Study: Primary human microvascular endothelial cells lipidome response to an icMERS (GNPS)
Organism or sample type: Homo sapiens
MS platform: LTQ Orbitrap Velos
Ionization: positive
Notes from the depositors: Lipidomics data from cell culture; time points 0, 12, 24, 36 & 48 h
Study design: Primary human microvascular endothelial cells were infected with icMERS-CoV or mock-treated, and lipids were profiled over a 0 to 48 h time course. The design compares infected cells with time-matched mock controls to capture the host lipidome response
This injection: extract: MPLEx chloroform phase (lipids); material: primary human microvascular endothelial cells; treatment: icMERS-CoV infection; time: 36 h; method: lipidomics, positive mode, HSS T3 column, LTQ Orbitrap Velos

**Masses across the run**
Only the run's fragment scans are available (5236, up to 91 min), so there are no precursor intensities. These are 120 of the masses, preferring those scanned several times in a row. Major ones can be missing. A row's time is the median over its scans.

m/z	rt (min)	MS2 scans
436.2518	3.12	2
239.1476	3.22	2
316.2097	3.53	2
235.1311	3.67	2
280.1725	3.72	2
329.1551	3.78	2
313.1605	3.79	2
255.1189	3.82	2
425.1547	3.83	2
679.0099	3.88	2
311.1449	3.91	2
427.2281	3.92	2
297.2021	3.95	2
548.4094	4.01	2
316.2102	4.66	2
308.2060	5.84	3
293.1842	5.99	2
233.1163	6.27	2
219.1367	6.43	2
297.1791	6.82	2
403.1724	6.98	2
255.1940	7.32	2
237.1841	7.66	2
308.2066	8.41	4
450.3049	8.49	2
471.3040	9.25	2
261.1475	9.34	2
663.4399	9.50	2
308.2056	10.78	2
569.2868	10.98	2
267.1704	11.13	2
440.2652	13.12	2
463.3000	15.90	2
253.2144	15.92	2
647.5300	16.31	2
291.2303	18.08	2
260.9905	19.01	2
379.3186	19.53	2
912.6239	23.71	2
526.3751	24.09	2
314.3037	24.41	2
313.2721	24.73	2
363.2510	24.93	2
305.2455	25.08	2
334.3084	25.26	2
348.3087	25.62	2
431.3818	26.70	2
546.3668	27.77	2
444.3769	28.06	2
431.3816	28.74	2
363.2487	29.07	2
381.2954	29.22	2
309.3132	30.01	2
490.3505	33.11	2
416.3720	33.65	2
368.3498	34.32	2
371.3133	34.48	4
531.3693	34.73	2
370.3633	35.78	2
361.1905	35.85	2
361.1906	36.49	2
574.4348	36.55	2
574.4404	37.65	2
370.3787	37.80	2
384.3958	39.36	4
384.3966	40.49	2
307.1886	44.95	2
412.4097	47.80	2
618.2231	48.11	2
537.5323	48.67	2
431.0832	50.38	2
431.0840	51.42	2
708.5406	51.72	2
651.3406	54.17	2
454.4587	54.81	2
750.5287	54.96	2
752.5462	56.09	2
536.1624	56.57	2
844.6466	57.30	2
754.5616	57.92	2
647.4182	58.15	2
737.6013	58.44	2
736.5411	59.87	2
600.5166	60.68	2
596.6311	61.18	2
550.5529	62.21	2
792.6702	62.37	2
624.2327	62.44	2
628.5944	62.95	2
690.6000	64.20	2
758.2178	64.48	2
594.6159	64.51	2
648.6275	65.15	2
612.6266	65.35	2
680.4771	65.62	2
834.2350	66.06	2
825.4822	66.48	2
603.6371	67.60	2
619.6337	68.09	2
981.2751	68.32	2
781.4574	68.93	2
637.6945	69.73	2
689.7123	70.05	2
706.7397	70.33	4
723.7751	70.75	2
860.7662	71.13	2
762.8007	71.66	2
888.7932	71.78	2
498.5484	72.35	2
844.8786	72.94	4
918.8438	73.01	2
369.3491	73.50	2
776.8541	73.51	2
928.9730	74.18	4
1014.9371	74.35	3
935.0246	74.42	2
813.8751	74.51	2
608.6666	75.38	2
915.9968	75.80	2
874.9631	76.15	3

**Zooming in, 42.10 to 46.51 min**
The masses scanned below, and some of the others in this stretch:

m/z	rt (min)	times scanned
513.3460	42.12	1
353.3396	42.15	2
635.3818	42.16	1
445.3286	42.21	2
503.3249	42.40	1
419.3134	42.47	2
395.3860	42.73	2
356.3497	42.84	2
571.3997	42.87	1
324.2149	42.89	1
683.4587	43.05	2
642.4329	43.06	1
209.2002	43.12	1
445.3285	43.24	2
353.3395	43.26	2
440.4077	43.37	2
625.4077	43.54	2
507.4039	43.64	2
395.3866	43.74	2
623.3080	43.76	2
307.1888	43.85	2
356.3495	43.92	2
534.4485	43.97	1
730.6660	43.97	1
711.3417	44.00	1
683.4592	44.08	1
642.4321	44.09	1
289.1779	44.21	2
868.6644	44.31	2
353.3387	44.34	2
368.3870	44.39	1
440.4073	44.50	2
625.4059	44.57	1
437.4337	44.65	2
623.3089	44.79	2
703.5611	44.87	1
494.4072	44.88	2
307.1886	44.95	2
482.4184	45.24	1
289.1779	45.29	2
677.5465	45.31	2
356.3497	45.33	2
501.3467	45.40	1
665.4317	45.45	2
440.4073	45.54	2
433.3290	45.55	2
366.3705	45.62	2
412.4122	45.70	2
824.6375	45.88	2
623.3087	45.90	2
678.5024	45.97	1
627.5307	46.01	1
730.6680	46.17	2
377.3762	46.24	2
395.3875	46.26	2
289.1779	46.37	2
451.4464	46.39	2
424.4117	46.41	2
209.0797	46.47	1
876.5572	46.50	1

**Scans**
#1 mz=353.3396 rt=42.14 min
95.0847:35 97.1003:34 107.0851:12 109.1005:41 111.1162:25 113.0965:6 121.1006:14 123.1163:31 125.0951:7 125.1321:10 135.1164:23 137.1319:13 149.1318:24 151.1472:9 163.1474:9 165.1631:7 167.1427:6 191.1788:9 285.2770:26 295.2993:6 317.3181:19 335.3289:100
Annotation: C23H45O2+; most likely C23H44O2 as [M+H]+. No structure assigned. Confidence 0.83.
Peak assignments:
  95.0847 C7H11+
  97.1003 C7H13+
  107.0851 C8H11+
  109.1005 C8H13+
  111.1162 C8H15+
  113.0965 C7H13O+
  121.1006 C9H13+
  123.1163 C9H15+
  125.0951 C8H13O+
  125.1321 C9H17+
  135.1164 C10H15+
  137.1319 C10H17+
  149.1318 C11H17+
  151.1472 C11H19+
  163.1474 C12H19+
  165.1631 C12H21+ loss of C11H24O2
  167.1427 C11H19O+ loss of C12H26O
  191.1788 C14H23+
  285.2770 C18H37O2+ loss of C5H8
  295.2993 C20H39O+ loss of C3H6O
  317.3181 C23H41+ loss of 2 H2O
  335.3289 C23H43O+ loss of H2O

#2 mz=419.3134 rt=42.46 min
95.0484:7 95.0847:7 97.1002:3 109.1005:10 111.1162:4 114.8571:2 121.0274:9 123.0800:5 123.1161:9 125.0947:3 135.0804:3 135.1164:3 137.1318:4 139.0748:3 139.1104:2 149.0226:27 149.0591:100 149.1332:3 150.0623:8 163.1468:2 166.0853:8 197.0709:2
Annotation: C26H43O4+; most likely C26H42O4 as [M+H]+. No structure assigned. Confidence 0.90.
Peak assignments:
  95.0484 C6H7O+
  95.0847 C7H11+
  109.1005 C8H13+
  121.0274 C7H5O2+
  123.0800 C8H11O+
  123.1161 C9H15+
  149.0226 C8H5O3+
  149.0591 C9H9O2+

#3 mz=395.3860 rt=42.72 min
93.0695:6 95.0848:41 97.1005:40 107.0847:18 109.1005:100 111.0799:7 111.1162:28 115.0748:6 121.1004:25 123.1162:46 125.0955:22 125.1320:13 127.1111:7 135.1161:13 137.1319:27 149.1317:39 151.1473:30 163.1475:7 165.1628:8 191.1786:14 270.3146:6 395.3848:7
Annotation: C26H51O2+; most likely C26H50O2 as [M+H]+. No structure assigned. Confidence 0.77.
Peak assignments:
  93.0695 C7H9+
  95.0848 C7H11+
  97.1005 C7H13+
  107.0847 C8H11+
  109.1005 C8H13+
  111.0799 C7H11O+
  111.1162 C8H15+
  115.0748 C6H11O2+
  121.1004 C9H13+
  123.1162 C9H15+
  125.0955 C8H13O+
  125.1320 C9H17+
  127.1111 C8H15O+
  135.1161 C10H15+
  137.1319 C10H17+
  149.1317 C11H17+
  151.1473 C11H19+
  163.1475 C12H19+
  165.1628 C12H21+
  191.1786 C14H23+
  395.3848 C26H51O2+ (precursor)

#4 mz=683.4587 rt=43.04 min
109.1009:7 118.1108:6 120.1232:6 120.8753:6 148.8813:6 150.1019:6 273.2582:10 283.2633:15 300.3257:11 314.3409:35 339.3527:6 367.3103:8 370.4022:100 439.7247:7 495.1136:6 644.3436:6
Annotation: Ion formula C40H63N2O7+; adduct and structure open. Another ion of the same compound would help confirm this. Confidence 0.93.
Peak assignments:
  109.1009 C8H13+
  283.2633 C18H35O2+
  300.3257 C19H42NO+
  314.3409 C20H44NO+
  367.3103 C25H39N2+
  370.4022 C24H52NO+

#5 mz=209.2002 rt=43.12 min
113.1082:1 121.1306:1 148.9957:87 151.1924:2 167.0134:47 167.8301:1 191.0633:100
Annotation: Ion formula C13H25N2+; adduct and structure open. A better scan would help confirm this. Some main peaks are unassigned, so the spectrum may be mixed.

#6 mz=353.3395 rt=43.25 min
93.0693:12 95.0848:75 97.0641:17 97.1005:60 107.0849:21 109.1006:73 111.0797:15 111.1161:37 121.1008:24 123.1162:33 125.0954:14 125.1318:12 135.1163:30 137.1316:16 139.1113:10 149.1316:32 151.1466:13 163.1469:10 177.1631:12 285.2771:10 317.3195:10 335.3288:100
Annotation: C23H45O2+; most likely C23H44O2 as [M+H]+. No structure assigned. Confidence 0.82.
Peak assignments:
  93.0693 C7H9+
  95.0848 C7H11+
  97.0641 C6H9O+
  97.1005 C7H13+
  107.0849 C8H11+
  109.1006 C8H13+
  111.0797 C7H11O+
  111.1161 C8H15+
  121.1008 C9H13+
  123.1162 C9H15+
  125.0954 C8H13O+
  125.1318 C9H17+
  135.1163 C10H15+
  137.1316 C10H17+
  139.1113 C9H15O+
  149.1316 C11H17+
  151.1466 C11H19+
  163.1469 C12H19+
  177.1631 C13H21+
  285.2771 C18H37O2+ loss of C5H8
  317.3195 C23H41+ loss of 2 H2O
  335.3288 C23H43O+ loss of H2O

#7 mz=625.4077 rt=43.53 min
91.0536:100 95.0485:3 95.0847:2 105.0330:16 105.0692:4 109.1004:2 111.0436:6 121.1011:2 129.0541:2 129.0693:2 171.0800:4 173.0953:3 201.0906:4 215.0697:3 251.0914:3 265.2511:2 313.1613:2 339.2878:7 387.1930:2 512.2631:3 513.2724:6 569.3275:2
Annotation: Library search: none. Formula candidates: C38H57O7+, score 0.49. Fragments with one fitting formula: 91.0536 C7H7+.

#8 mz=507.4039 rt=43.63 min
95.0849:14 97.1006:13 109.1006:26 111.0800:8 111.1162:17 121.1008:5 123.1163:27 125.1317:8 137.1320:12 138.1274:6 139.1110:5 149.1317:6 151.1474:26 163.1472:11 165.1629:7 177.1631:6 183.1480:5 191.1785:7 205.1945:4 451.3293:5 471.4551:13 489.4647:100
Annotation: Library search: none. Formula: undetermined. Fragments with one fitting formula: 165.1629 C12H21+, 163.1472 C12H19+, 151.1474 C11H19+, 149.1317 C11H17+, 138.1274 C9H16N+, 137.1320 C10H17+, 125.1317 C9H17+, 123.1163 C9H15+, 121.1008 C9H13+, 111.1162 C8H15+, 109.1006 C8H13+, 97.1006 C7H13+, 95.0849 C7H11+.

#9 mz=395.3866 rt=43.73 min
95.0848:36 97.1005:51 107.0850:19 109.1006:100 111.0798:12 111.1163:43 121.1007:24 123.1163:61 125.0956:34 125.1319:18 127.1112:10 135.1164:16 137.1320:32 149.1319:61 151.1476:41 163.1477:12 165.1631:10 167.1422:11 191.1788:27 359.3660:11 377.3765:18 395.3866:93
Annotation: C26H51O2+; most likely C26H50O2 as [M+H]+. No structure assigned. Confidence 0.77.
Peak assignments:
  95.0848 C7H11+
  97.1005 C7H13+
  107.0850 C8H11+
  109.1006 C8H13+
  111.0798 C7H11O+
  111.1163 C8H15+
  121.1007 C9H13+
  123.1163 C9H15+
  125.0956 C8H13O+
  125.1319 C9H17+
  127.1112 C8H15O+
  135.1164 C10H15+
  137.1320 C10H17+
  149.1319 C11H17+
  151.1476 C11H19+
  163.1477 C12H19+
  165.1631 C12H21+
  167.1422 C11H19O+
  191.1788 C14H23+
  359.3660 C26H47+ loss of 2 H2O
  377.3765 C26H49O+ loss of H2O
  395.3866 C26H51O2+ (precursor)

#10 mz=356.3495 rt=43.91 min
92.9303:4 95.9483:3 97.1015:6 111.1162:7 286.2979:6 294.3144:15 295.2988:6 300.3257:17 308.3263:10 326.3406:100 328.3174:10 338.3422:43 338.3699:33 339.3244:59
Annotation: C22H46NO2+; most likely C22H45NO2 as [M+H]+. No structure assigned. Confidence 0.94.
Peak assignments:
  97.1015 C7H13+
  111.1162 C8H15+
  294.3144 C20H40N+ loss of C2H6O2
  295.2988 C20H39O+ loss of C2H7NO
  300.3257 C19H42NO+ loss of C3H4O
  326.3406 C21H44NO+ loss of CH2O
  338.3422 C22H44NO+ loss of H2O
  339.3244 C22H43O2+ loss of NH3

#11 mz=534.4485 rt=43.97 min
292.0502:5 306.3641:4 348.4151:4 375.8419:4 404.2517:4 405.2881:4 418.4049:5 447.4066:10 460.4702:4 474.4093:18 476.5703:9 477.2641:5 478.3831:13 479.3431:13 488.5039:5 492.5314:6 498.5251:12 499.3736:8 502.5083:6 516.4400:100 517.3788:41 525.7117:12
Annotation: Ion formula probably C33H60NO4+.

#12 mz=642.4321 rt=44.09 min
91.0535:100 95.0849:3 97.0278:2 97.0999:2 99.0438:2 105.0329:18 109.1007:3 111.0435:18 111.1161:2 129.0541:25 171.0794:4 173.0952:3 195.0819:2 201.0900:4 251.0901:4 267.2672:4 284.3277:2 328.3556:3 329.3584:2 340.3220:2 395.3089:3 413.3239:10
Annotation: C38H60NO7+; most likely C38H56O7 as [M+NH4]+. No structure assigned. Confidence 0.96.
Chance of each structure for C38H56O7 [M+NH4]+:
  CCCCCCCCCCCCCCCCCC(=O)OCC(O)C1OC(c2ccccc2)OC2COC(c3ccccc3)OC21 (12%)
  CC(C)CCCCCCCCCCCCCCC(=O)OCC(O)C1OC(c2ccccc2)OC2COC(c3ccccc3)OC21 (4%)
  not listed (84%)
Peak assignments:
  91.0535 C7H7+
  105.0329 C7H5O+
  111.0435 C6H7O2+
  129.0541 C6H9O3+
  171.0794 C12H11O+
  201.0900 C13H13O2+
  267.2672 C18H35O+
  413.3239 C24H45O5+

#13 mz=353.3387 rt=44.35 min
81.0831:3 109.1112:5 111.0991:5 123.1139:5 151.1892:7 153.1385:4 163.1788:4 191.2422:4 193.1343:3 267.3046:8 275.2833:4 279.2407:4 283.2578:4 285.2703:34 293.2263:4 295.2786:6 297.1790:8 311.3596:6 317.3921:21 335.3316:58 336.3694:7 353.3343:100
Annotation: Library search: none. Formula: undetermined. Fragments with one fitting formula: 153.1385 C9H17N2+.

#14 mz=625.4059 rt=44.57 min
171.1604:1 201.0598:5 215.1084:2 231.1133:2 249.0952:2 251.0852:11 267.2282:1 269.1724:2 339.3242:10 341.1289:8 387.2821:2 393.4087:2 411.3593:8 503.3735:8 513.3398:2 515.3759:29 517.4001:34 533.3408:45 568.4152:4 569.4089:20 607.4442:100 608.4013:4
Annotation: Ion formula probably C38H57O7+. Another ion of the same compound would help confirm this. Some main peaks are unassigned, so the spectrum may be mixed.

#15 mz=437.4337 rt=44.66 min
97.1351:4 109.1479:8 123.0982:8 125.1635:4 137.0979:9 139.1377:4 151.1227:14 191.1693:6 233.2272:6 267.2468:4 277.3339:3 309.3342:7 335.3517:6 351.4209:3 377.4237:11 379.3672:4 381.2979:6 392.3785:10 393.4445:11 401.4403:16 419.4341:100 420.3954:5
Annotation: Ion formula C29H57O2+; adduct and structure open. A better scan would help confirm this. Some main peaks are unassigned, so the spectrum may be mixed.

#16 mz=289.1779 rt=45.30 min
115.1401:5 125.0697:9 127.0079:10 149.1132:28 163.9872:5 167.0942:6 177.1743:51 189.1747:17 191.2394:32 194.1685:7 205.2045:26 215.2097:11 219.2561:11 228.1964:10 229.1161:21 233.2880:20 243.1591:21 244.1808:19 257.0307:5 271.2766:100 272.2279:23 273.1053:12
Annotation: Ion formula probably C18H25O3+. A better scan would help confirm this. Some main peaks are unassigned, so the spectrum may be mixed.

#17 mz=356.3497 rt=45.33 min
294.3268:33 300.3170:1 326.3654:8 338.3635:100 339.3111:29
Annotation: Ion formula C22H46NO2+; adduct and structure open.

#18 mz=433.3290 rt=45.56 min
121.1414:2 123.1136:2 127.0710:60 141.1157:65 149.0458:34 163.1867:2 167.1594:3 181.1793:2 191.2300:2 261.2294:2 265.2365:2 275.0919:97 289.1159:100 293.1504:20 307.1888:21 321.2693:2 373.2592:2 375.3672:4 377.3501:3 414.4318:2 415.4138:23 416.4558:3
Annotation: Ion formula C27H45O4+; adduct and structure open. A better scan would help confirm this. Some main peaks are unassigned, so the spectrum may be mixed.

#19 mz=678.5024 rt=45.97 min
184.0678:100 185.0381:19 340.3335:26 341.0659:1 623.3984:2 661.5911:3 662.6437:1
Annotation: Ion formula C36H73NO8P+; adduct and structure open. Some main peaks are unassigned, so the spectrum may be mixed.

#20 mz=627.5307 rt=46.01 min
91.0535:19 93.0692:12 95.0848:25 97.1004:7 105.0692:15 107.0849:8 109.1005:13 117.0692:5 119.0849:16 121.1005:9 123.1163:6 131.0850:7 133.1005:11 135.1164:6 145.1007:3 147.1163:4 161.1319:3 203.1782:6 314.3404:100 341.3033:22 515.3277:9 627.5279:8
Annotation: Ion formula probably C41H71O4+. Confidence 0.51.
Peak assignments:
  91.0535 C7H7+
  93.0692 C7H9+
  95.0848 C7H11+
  97.1004 C7H13+
  105.0692 C8H9+
  107.0849 C8H11+
  109.1005 C8H13+
  117.0692 C9H9+
  119.0849 C9H11+
  121.1005 C9H13+
  123.1163 C9H15+
  131.0850 C10H11+
  133.1005 C10H13+
  135.1164 C10H15+
  203.1782 C15H23+
  341.3033 C21H41O3+
  627.5279 C41H71O4+ (precursor)

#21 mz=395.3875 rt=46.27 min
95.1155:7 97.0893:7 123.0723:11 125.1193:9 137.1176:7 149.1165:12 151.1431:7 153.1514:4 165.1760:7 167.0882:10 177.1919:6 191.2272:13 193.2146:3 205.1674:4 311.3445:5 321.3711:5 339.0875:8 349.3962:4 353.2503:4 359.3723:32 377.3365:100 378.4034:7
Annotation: Ion formula probably C26H51O2+. A better scan would help confirm this. Some main peaks are unassigned, so the spectrum may be mixed.

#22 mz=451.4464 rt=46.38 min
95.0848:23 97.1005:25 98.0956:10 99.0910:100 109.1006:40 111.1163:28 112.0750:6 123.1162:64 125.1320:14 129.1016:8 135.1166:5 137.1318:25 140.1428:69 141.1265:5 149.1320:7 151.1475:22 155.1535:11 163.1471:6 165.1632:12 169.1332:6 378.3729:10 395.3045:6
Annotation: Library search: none. Formula: undetermined. Fragments with one fitting formula: 169.1332 C9H17N2O+, 165.1632 C12H21+, 163.1471 C12H19+, 155.1535 C9H19N2+, 151.1475 C11H19+, 149.1320 C11H17+, 140.1428 C9H18N+, 137.1318 C10H17+, 125.1320 C9H17+, 123.1162 C9H15+, 111.1163 C8H15+, 109.1006 C8H13+, 99.0910 C5H11N2+, 98.0956 C6H12N+, 97.1005 C7H13+, 95.0848 C7H11+.

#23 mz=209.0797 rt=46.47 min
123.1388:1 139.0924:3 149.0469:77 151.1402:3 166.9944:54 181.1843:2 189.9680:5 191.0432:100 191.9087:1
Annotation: Ion formula probably C11H13O4+. A better scan would help confirm this. Some main peaks are unassigned, so the spectrum may be mixed.

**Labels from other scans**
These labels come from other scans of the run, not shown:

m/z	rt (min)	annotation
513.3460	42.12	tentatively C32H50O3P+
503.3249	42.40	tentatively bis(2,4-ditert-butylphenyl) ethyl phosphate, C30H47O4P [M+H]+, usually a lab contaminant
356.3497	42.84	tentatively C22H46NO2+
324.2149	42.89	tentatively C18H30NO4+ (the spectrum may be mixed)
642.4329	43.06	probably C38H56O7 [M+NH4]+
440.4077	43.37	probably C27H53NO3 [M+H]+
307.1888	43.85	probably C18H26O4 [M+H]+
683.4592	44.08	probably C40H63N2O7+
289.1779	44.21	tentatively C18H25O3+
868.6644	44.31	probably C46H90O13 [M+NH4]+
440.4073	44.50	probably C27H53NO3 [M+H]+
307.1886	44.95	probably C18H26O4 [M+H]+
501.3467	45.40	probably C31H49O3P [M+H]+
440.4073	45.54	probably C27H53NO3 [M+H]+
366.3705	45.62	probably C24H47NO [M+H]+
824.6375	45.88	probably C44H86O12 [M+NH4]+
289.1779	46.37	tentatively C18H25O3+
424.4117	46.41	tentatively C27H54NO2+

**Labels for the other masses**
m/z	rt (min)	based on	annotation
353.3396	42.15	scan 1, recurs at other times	probably C23H44O2 [M+H]+ (perhaps background, or a peak's tail)
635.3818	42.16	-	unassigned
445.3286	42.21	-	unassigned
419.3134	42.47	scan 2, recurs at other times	probably C26H42O4 [M+H]+ (perhaps background, or a peak's tail)
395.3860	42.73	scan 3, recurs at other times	probably C26H50O2 [M+H]+ (perhaps background, or a peak's tail)
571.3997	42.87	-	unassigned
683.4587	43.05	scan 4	probably C40H63N2O7+
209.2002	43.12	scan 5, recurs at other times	probably C13H25N2+ (the spectrum may be mixed) (perhaps background, or a peak's tail)
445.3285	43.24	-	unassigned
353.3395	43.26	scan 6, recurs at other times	probably C23H44O2 [M+H]+ (perhaps background, or a peak's tail)
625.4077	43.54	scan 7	unassigned
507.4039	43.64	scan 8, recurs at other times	unassigned (perhaps background, or a peak's tail)
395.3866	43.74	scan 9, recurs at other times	probably C26H50O2 [M+H]+ (perhaps background, or a peak's tail)
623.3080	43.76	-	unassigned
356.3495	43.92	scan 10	probably C22H45NO2 [M+H]+
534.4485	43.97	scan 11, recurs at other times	tentatively C33H60NO4+ (perhaps background, or a peak's tail)
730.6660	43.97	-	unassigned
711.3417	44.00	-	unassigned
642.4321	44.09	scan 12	probably C38H56O7 [M+NH4]+
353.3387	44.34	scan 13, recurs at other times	unassigned (perhaps background, or a peak's tail)
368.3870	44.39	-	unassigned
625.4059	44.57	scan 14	tentatively C38H57O7+ (the spectrum may be mixed)
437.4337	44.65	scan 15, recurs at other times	probably C29H57O2+ (the spectrum may be mixed) (perhaps background, or a peak's tail)
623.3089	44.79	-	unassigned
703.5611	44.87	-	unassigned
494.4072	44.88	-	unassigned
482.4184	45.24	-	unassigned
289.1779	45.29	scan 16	tentatively C18H25O3+ (the spectrum may be mixed)
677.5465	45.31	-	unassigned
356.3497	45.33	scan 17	probably C22H46NO2+
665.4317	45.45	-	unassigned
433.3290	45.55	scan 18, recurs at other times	probably C27H45O4+ (the spectrum may be mixed) (perhaps background, or a peak's tail)
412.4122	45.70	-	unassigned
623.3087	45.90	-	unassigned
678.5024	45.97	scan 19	probably C36H73NO8P+ (the spectrum may be mixed)
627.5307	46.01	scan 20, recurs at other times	tentatively C41H71O4+ (perhaps background, or a peak's tail)
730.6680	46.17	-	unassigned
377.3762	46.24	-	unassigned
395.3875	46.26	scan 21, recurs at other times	tentatively C26H51O2+ (the spectrum may be mixed) (perhaps background, or a peak's tail)
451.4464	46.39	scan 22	unassigned
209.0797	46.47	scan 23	tentatively C11H13O4+ (the spectrum may be mixed)
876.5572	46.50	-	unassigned